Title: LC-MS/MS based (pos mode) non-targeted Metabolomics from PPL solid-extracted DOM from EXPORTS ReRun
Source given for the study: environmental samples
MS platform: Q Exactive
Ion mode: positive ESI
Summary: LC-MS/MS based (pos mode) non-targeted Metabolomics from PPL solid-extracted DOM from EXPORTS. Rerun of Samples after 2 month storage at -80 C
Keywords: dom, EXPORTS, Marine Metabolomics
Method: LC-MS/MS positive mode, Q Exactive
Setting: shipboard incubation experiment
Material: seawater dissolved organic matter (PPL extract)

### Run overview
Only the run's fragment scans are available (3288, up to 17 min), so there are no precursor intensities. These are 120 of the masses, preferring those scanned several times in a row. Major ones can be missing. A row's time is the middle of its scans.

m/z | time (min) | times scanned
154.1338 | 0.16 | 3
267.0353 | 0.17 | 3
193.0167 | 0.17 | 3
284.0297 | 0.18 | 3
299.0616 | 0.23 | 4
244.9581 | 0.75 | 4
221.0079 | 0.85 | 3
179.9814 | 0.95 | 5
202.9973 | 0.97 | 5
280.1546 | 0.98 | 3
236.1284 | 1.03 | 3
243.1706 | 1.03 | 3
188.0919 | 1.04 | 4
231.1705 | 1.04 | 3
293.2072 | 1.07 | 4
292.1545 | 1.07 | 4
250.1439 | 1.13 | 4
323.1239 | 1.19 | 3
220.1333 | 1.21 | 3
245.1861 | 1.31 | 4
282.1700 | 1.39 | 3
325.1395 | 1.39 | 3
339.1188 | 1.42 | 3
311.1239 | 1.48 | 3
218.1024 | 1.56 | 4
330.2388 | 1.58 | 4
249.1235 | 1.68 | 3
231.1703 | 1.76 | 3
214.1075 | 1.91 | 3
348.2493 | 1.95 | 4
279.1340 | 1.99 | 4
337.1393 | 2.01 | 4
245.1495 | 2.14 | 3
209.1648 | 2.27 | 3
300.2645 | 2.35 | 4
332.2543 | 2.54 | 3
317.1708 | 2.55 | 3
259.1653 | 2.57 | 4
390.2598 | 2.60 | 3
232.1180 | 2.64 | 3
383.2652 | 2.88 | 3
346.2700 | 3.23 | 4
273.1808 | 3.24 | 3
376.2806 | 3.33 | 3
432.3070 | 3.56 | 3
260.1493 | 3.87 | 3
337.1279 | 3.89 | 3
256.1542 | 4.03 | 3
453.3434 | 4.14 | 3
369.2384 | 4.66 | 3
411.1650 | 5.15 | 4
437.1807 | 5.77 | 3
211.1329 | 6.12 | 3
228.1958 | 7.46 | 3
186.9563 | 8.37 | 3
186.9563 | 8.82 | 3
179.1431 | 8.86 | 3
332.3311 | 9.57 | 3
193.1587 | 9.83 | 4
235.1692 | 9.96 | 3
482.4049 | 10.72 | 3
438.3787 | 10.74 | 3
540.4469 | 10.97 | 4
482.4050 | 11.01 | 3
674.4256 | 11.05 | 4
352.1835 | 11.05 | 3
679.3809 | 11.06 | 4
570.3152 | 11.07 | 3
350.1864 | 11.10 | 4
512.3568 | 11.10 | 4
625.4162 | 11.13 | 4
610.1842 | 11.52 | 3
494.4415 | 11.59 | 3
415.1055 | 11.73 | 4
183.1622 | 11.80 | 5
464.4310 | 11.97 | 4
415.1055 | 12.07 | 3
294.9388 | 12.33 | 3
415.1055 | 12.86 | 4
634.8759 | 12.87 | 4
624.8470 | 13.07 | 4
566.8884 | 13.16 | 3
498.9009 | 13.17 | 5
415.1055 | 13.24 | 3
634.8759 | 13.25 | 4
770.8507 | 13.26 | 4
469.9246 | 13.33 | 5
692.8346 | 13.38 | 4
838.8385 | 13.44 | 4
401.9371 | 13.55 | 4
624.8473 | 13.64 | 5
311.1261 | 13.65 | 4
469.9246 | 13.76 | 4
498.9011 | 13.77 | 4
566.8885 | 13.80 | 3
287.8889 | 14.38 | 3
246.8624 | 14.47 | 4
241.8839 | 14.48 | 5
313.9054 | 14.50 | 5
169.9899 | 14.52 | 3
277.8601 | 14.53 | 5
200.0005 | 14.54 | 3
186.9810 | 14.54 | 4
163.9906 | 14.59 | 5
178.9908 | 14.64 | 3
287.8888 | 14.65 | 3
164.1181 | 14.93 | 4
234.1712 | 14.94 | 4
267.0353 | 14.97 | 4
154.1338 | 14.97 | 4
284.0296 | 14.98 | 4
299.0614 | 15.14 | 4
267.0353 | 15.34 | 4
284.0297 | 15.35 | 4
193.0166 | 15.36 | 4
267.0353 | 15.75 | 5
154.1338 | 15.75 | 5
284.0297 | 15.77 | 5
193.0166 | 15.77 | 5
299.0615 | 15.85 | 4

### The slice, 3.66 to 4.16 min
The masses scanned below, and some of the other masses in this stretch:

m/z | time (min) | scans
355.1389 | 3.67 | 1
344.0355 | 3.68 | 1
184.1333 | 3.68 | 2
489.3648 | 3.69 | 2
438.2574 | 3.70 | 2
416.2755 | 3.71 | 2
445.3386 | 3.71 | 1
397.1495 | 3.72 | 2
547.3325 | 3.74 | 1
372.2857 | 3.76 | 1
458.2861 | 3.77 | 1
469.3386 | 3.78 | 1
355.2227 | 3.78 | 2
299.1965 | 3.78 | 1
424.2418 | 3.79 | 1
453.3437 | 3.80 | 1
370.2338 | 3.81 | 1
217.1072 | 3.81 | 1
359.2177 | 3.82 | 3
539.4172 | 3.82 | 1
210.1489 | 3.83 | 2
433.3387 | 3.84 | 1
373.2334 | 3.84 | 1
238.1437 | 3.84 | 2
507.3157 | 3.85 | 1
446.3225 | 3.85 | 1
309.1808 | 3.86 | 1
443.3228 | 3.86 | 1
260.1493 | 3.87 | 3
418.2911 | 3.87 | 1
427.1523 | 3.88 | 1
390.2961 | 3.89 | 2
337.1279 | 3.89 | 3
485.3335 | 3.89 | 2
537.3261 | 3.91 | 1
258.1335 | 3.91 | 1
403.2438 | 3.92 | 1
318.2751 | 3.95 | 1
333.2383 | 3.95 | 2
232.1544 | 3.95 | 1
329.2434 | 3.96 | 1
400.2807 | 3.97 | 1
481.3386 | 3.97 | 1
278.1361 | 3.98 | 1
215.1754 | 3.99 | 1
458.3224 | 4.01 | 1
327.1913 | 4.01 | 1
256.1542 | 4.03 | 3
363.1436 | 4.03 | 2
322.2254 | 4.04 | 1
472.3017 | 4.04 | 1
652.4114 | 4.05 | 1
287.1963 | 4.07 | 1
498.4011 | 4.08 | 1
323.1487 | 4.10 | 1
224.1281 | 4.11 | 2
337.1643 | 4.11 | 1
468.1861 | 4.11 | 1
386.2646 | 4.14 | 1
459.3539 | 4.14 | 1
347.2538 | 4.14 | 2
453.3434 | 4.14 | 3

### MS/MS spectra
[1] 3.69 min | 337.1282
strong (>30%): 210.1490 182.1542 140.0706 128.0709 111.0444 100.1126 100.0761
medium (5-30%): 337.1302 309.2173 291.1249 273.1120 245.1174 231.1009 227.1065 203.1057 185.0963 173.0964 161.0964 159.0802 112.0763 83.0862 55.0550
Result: Best ion formula, uncertain: C17H21O7+.

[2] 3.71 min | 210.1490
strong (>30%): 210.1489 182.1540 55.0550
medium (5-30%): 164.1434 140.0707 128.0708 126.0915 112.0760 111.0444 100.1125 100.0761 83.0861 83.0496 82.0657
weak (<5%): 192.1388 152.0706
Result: Composition C12H20NO2+; not identified further. May be an in-source fragment.
Fragment ions: m/z 210.1489 C12H20NO2+ (precursor); m/z 192.1388 C12H18NO+ (loss of H2O); m/z 182.1540 C11H20NO+ (loss of CO); m/z 164.1434 C11H18N+ (loss of CH2O2); m/z 152.0706 C8H10NO2+ (loss of C4H10); m/z 140.0707 C7H10NO2+ (loss of C5H10); m/z 128.0708 C6H10NO2+ (loss of C6H10); m/z 126.0915 C7H12NO+ (loss of C5H8O); m/z 112.0760 C6H10NO+ (loss of C6H10O); m/z 111.0444 C6H7O2+ (loss of C6H13N); m/z 100.1125 C6H14N+; m/z 100.0761 C5H10NO+; m/z 83.0861 C6H11+; m/z 83.0496 C5H7O+; m/z 82.0657 C5H8N+; m/z 55.0550 C4H7+

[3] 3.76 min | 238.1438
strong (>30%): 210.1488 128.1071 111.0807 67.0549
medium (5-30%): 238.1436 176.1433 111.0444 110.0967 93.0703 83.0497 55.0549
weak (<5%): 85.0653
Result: Composition C13H20NO3+; not identified further.
Fragment ions: m/z 238.1436 C13H20NO3+ (precursor); m/z 210.1488 C12H20NO2+ (loss of CO); m/z 176.1433 C12H18N+ (loss of CH2O3); m/z 128.1071 C7H14NO+; m/z 111.0807 C7H11O+; m/z 111.0444 C6H7O2+; m/z 110.0967 C7H12N+; m/z 93.0703 C7H9+; m/z 85.0653 C5H9O+; m/z 83.0497 C5H7O+; m/z 67.0549 C5H7+; m/z 55.0549 C4H7+

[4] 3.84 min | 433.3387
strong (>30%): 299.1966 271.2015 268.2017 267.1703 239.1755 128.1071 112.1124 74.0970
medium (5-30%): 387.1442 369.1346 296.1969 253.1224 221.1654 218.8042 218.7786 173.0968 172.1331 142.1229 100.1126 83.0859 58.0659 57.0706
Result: Fragments with one fitting formula: 142.1229 C8H16NO+, 128.1071 C7H14NO+, 112.1124 C7H14N+, 100.1126 C6H14N+, 83.0859 C6H11+, 74.0970 C4H12N+.

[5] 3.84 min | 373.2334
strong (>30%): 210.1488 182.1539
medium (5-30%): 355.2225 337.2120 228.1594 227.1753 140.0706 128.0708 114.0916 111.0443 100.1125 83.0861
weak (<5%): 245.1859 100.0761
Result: Composition C18H33N2O6+; not identified further.
Fragment ions: m/z 245.1859 C12H25N2O3+; m/z 228.1594 C12H22NO3+; m/z 227.1753 C12H23N2O2+; m/z 210.1488 C12H20NO2+; m/z 182.1539 C11H20NO+; m/z 140.0706 C7H10NO2+; m/z 128.0708 C6H10NO2+; m/z 114.0916 C6H12NO+; m/z 111.0443 C6H7O2+; m/z 100.1125 C6H14N+; m/z 100.0761 C5H10NO+; m/z 83.0861 C6H11+

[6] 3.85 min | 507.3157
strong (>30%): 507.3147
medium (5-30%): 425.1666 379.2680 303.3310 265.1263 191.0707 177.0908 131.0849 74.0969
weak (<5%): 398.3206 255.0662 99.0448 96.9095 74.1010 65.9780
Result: C24H44N4NaO6+; most likely C24H44N4O6 as [M+Na]+. No structure assigned. Another ion of the same compound would help confirm this.
Fragment ions: m/z 507.3147 C24H44N4NaO6+ (precursor); m/z 379.2680 C18H36N4NaO3+; m/z 191.0707 C11H11O3+; m/z 177.0908 C11H13O2+; m/z 99.0448 C5H7O2+; m/z 74.0969 C4H12N+

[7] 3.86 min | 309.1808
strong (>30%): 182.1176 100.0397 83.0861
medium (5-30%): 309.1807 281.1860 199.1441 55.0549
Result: Best ion formula, uncertain: C16H25N2O4+.
Fragment ions: m/z 309.1807 C16H25N2O4+ (precursor); m/z 281.1860 C15H25N2O3+ (loss of CO); m/z 199.1441 C10H19N2O2+; m/z 182.1176 C10H16NO2+; m/z 100.0397 C4H6NO2+; m/z 83.0861 C6H11+; m/z 55.0549 C4H7+

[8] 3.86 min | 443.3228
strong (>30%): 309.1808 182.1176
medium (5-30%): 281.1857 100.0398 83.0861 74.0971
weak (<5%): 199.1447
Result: Fragments with one fitting formula: 100.0398 C4H6NO2+, 83.0861 C6H11+, 74.0971 C4H12N+. Ranked ion formulas (unconfirmed): C22H43N4O5+, score 0.18.

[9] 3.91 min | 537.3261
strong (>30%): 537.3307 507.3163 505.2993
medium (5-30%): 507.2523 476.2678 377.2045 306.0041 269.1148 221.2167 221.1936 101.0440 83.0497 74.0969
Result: Best ion formula, uncertain: C25H46N4NaO7+. Another ion of the same compound would help confirm this.

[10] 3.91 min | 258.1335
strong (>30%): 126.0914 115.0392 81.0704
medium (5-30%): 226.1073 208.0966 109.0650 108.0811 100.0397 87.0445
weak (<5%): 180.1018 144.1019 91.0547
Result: C12H20NO5+; most likely C12H19NO5 as [M+H]+. No structure assigned.
Fragment ions: m/z 226.1073 C11H16NO4+ (loss of CH4O); m/z 208.0966 C11H14NO3+; m/z 180.1018 C10H14NO2+ (loss of C2H6O3); m/z 144.1019 C7H14NO2+; m/z 126.0914 C7H12NO+; m/z 115.0392 C5H7O3+; m/z 109.0650 C7H9O+; m/z 108.0811 C7H10N+; m/z 100.0397 C4H6NO2+; m/z 91.0547 C7H7+; m/z 87.0445 C4H7O2+; m/z 81.0704 C6H9+

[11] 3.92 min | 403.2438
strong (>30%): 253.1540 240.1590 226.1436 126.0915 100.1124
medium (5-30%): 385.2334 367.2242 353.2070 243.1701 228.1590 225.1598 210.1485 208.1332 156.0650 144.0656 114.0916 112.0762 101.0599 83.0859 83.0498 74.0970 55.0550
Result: C19H35N2O7+; most likely C19H34N2O7 as [M+H]+. No structure assigned.
Fragment ions: m/z 385.2334 C19H33N2O6+ (loss of H2O); m/z 367.2242 C19H31N2O5+ (loss of 2 H2O); m/z 353.2070 C18H29N2O5+; m/z 243.1701 C12H23N2O3+; m/z 228.1590 C12H22NO3+; m/z 226.1436 C12H20NO3+; m/z 225.1598 C12H21N2O2+; m/z 210.1485 C12H20NO2+; m/z 208.1332 C12H18NO2+; m/z 156.0650 C7H10NO3+; m/z 144.0656 C6H10NO3+; m/z 126.0915 C7H12NO+; m/z 114.0916 C6H12NO+; m/z 112.0762 C6H10NO+; m/z 101.0599 C5H9O2+; m/z 100.1124 C6H14N+; m/z 83.0859 C6H11+; m/z 83.0498 C5H7O+; m/z 74.0970 C4H12N+; m/z 55.0550 C4H7+

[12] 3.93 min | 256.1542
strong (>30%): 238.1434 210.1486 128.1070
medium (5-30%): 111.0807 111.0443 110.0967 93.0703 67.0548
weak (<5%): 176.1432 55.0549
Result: C13H22NO4+; most likely C13H21NO4 as [M+H]+. No structure assigned.
Fragment ions: m/z 238.1434 C13H20NO3+ (loss of H2O); m/z 210.1486 C12H20NO2+ (loss of CH2O2); m/z 176.1432 C12H18N+ (loss of CH4O4); m/z 128.1070 C7H14NO+; m/z 111.0807 C7H11O+; m/z 111.0443 C6H7O2+; m/z 110.0967 C7H12N+; m/z 93.0703 C7H9+; m/z 67.0548 C5H7+; m/z 55.0549 C4H7+

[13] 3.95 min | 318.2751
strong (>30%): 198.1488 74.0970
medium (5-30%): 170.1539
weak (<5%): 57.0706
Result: Fragments with one fitting formula: 170.1539 C10H20NO+, 74.0970 C4H12N+. Ranked ion formulas (unconfirmed): C16H36N3O3+, score 0.17.

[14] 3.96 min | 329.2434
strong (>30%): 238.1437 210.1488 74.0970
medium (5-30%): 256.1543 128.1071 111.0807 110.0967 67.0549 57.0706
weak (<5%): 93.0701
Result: Ranked ion formulas (unconfirmed): C17H33N2O4+, score 0.54. If right, neutral C17H32N2O4, [M+H]+. If C17H33N2O4+: peaks explained: 256.1543 C13H22NO4+, 210.1488 C12H20NO2+, 128.1071 C7H14NO+, 111.0807 C7H11O+, 110.0967 C7H12N+, 93.0701 C7H9+, 74.0970 C4H12N+, 67.0549 C5H7+, 57.0706 C4H9+.

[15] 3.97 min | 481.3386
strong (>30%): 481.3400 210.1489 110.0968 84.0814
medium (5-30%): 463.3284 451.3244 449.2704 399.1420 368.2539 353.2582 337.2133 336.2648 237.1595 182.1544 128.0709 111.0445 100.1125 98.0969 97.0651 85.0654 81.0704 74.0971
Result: Losses from the precursor: H2O to 463.3284. Fragments with one fitting formula: 128.0709 C6H10NO2+, 111.0445 C6H7O2+, 110.0968 C7H12N+, 100.1125 C6H14N+, 98.0969 C6H12N+, 97.0651 C6H9O+, 85.0654 C5H9O+, 84.0814 C5H10N+, 81.0704 C6H9+, 74.0971 C4H12N+. Possible markers: 84.0814 (lysine or pipecolate immonium). Ranked ion formulas (unconfirmed): C25H45N4O5+, score 0.44.

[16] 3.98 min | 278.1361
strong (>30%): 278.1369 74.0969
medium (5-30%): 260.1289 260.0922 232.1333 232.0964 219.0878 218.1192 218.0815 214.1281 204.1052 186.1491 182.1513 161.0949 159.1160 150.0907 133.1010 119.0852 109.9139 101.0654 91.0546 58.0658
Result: Comes out with scan 12, and together they fit one molecule, C13H21NO4, as [M+H]+ there and [M+Na]+ here. That would make the ion C13H21NNaO4+.
Fragment ions: m/z 278.1369 C13H21NNaO4+ (precursor); m/z 219.0878 C10H14NNaO3+•; m/z 186.1491 C10H20NO2+ (loss of C3HNaO2); m/z 161.0949 C9H14NaO+; m/z 133.1010 C10H13+; m/z 119.0852 C9H11+; m/z 91.0546 C7H7+; m/z 74.0969 C4H12N+; m/z 58.0658 C3H8N+

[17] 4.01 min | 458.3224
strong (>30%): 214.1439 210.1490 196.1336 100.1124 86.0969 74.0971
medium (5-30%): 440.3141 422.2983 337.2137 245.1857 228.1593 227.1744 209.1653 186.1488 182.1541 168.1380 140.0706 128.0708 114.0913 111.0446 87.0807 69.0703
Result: C23H44N3O6+; most likely C23H43N3O6 as [M+H]+. No structure assigned.
Fragment ions: m/z 440.3141 C23H42N3O5+ (loss of H2O); m/z 245.1857 C12H25N2O3+; m/z 228.1593 C12H22NO3+; m/z 214.1439 C11H20NO3+; m/z 210.1490 C12H20NO2+; m/z 209.1653 C12H21N2O+; m/z 196.1336 C11H18NO2+; m/z 186.1488 C10H20NO2+; m/z 182.1541 C11H20NO+; m/z 168.1380 C10H18NO+; m/z 140.0706 C7H10NO2+; m/z 128.0708 C6H10NO2+; m/z 114.0913 C6H12NO+; m/z 111.0446 C6H7O2+; m/z 100.1124 C6H14N+; m/z 87.0807 C5H11O+; m/z 86.0969 C5H12N+; m/z 74.0971 C4H12N+; m/z 69.0703 C5H9+

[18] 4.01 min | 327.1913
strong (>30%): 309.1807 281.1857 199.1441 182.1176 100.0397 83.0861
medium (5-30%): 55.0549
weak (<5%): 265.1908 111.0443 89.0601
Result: Composition C16H27N2O5+; not identified further.
Fragment ions: m/z 309.1807 C16H25N2O4+ (loss of H2O); m/z 265.1908 C15H25N2O2+ (loss of CH2O3); m/z 199.1441 C10H19N2O2+; m/z 182.1176 C10H16NO2+; m/z 111.0443 C6H7O2+; m/z 100.0397 C4H6NO2+; m/z 89.0601 C4H9O2+; m/z 83.0861 C6H11+; m/z 55.0549 C4H7+

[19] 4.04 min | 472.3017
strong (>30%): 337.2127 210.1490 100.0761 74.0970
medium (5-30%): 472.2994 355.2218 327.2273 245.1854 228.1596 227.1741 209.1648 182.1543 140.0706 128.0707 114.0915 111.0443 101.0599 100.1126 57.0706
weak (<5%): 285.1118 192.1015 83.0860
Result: C23H42N3O7+; most likely C23H41N3O7 as [M+H]+. No structure assigned. Likely class: Carboxylic acids and derivatives.
Fragment ions: m/z 472.2994 C23H42N3O7+ (precursor); m/z 337.2127 C18H29N2O4+; m/z 228.1596 C12H22NO3+; m/z 210.1490 C12H20NO2+; m/z 209.1648 C12H21N2O+; m/z 192.1015 C11H14NO2+; m/z 182.1543 C11H20NO+; m/z 140.0706 C7H10NO2+; m/z 128.0707 C6H10NO2+; m/z 114.0915 C6H12NO+; m/z 111.0443 C6H7O2+; m/z 101.0599 C5H9O2+; m/z 100.1126 C6H14N+; m/z 100.0761 C5H10NO+; m/z 83.0860 C6H11+; m/z 74.0970 C4H12N+; m/z 57.0706 C4H9+

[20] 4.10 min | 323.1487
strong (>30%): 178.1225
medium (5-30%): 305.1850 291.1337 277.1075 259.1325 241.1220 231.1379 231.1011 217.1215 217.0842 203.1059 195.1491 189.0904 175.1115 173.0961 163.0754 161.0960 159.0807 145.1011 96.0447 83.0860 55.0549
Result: Best ion formula, uncertain: C17H23O6+. Some main peaks are unassigned, so the spectrum may be mixed.

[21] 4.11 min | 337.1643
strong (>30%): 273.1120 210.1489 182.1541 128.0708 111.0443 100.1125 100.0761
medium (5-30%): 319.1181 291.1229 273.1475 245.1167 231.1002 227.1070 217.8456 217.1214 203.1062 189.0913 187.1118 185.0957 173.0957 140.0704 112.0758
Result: C18H25O6+; most likely C18H24O6 as [M+H]+. No structure assigned.

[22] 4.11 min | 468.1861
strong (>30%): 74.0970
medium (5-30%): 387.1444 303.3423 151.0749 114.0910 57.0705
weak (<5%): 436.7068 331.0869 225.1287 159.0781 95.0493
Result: Best ion formula, uncertain: C22H30NO10+. Another ion of the same compound would help confirm this.
Fragment ions: m/z 387.1444 C21H23O7+; m/z 225.1287 C16H17O+; m/z 151.0749 C9H11O2+; m/z 114.0910 C6H12NO+; m/z 95.0493 C6H7O+; m/z 74.0970 C4H12N+; m/z 57.0705 C4H9+

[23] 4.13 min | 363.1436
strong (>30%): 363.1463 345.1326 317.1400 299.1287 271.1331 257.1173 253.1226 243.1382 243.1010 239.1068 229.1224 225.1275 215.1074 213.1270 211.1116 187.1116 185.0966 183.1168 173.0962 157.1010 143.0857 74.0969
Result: C19H23O7+; most likely C19H22O7 as [M+H]+. No structure assigned.
Chance of each structure for C19H22O7 [M+H]+: Nagilactone C, CC(C)c1oc(=O)cc2c1C(O)C1OC(=O)C3(C)C(O)C4OC4C2(C)C13: 28%; none of these: 72%
Fragment ions: m/z 363.1463 C19H23O7+ (precursor); m/z 317.1400 C18H21O5+ (loss of CH2O2); m/z 299.1287 C18H19O4+ (loss of CH2O2 + H2O); m/z 271.1331 C17H19O3+ (loss of C2H4O4); m/z 257.1173 C16H17O3+; m/z 253.1226 C17H17O2+; m/z 243.1382 C16H19O2+; m/z 239.1068 C16H15O2+; m/z 229.1224 C15H17O2+; m/z 225.1275 C16H17O+; m/z 215.1074 C14H15O2+; m/z 213.1270 C15H17O+; m/z 211.1116 C15H15O+; m/z 187.1116 C13H15O+; m/z 185.0966 C13H13O+; m/z 183.1168 C14H15+; m/z 173.0962 C12H13O+; m/z 157.1010 C12H13+; m/z 143.0857 C11H11+

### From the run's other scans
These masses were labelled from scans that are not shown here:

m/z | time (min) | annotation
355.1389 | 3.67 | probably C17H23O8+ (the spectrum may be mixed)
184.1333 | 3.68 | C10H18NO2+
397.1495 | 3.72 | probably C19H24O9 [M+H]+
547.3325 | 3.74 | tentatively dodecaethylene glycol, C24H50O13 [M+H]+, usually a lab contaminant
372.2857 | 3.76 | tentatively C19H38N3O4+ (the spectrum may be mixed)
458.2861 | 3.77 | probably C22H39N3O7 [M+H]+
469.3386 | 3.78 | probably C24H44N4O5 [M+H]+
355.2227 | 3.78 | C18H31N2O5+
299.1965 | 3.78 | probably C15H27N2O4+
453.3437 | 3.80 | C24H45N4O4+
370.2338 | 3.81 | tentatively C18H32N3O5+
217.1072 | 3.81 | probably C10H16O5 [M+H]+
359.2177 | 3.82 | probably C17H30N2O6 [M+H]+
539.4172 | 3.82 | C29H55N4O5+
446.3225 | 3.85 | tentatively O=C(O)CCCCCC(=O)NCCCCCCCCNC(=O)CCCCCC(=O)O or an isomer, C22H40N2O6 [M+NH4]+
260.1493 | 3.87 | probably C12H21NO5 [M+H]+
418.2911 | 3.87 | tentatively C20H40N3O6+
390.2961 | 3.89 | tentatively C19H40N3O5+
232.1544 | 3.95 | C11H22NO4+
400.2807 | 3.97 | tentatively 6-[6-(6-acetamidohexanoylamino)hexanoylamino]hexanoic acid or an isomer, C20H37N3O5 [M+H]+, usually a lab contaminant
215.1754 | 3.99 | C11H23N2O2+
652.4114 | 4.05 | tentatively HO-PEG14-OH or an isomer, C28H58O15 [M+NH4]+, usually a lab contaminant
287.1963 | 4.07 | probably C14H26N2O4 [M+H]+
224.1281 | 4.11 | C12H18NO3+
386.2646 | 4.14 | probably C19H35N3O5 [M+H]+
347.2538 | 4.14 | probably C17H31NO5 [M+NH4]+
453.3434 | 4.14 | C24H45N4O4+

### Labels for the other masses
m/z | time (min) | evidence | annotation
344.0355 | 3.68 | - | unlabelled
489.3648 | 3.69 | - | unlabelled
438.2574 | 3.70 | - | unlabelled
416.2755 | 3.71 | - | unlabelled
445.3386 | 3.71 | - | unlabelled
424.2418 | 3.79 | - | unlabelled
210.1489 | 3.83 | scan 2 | C12H20NO2+
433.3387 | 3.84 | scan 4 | unlabelled
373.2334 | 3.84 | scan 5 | C18H33N2O6+
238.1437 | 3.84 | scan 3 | C13H20NO3+
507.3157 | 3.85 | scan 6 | probably C24H44N4O6 [M+Na]+
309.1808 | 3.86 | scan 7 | tentatively C16H25N2O4+
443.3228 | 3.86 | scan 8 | unlabelled
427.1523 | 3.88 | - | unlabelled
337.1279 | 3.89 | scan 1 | tentatively C17H21O7+
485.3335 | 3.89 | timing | probably [M+H]+ of the molecule that gives 507.3157 (C24H44N4O6)
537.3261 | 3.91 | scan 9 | tentatively C25H46N4NaO7+
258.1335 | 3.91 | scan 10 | probably C12H19NO5 [M+H]+
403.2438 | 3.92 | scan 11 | probably C19H34N2O7 [M+H]+
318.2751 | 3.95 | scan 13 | unlabelled
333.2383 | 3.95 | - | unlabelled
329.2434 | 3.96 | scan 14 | unlabelled
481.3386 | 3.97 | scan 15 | unlabelled
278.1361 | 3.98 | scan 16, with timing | probably [M+Na]+ of the molecule that gives 256.1542 (C13H21NO4)
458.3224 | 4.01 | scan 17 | probably C23H43N3O6 [M+H]+
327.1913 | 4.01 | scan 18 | C16H27N2O5+
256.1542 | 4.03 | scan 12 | probably C13H21NO4 [M+H]+
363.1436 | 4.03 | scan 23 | probably C19H22O7 [M+H]+
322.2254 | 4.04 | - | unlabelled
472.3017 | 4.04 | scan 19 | probably C23H41N3O7 [M+H]+
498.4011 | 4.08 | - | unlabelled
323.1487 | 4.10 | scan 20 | tentatively C17H23O6+ (the spectrum may be mixed)
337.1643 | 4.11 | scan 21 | probably C18H24O6 [M+H]+
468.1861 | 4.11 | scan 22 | tentatively C22H30NO10+
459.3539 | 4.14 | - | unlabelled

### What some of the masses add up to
- At 3.85 min, 2 masses probably come from one molecule, C24H44N4O6: 507.3157 [M+Na]+ and 485.3335 [M+H]+.
- At 4.03 min, 2 masses probably come from one molecule, C13H21NO4: 256.1542 [M+H]+ and 278.1361 [M+Na]+.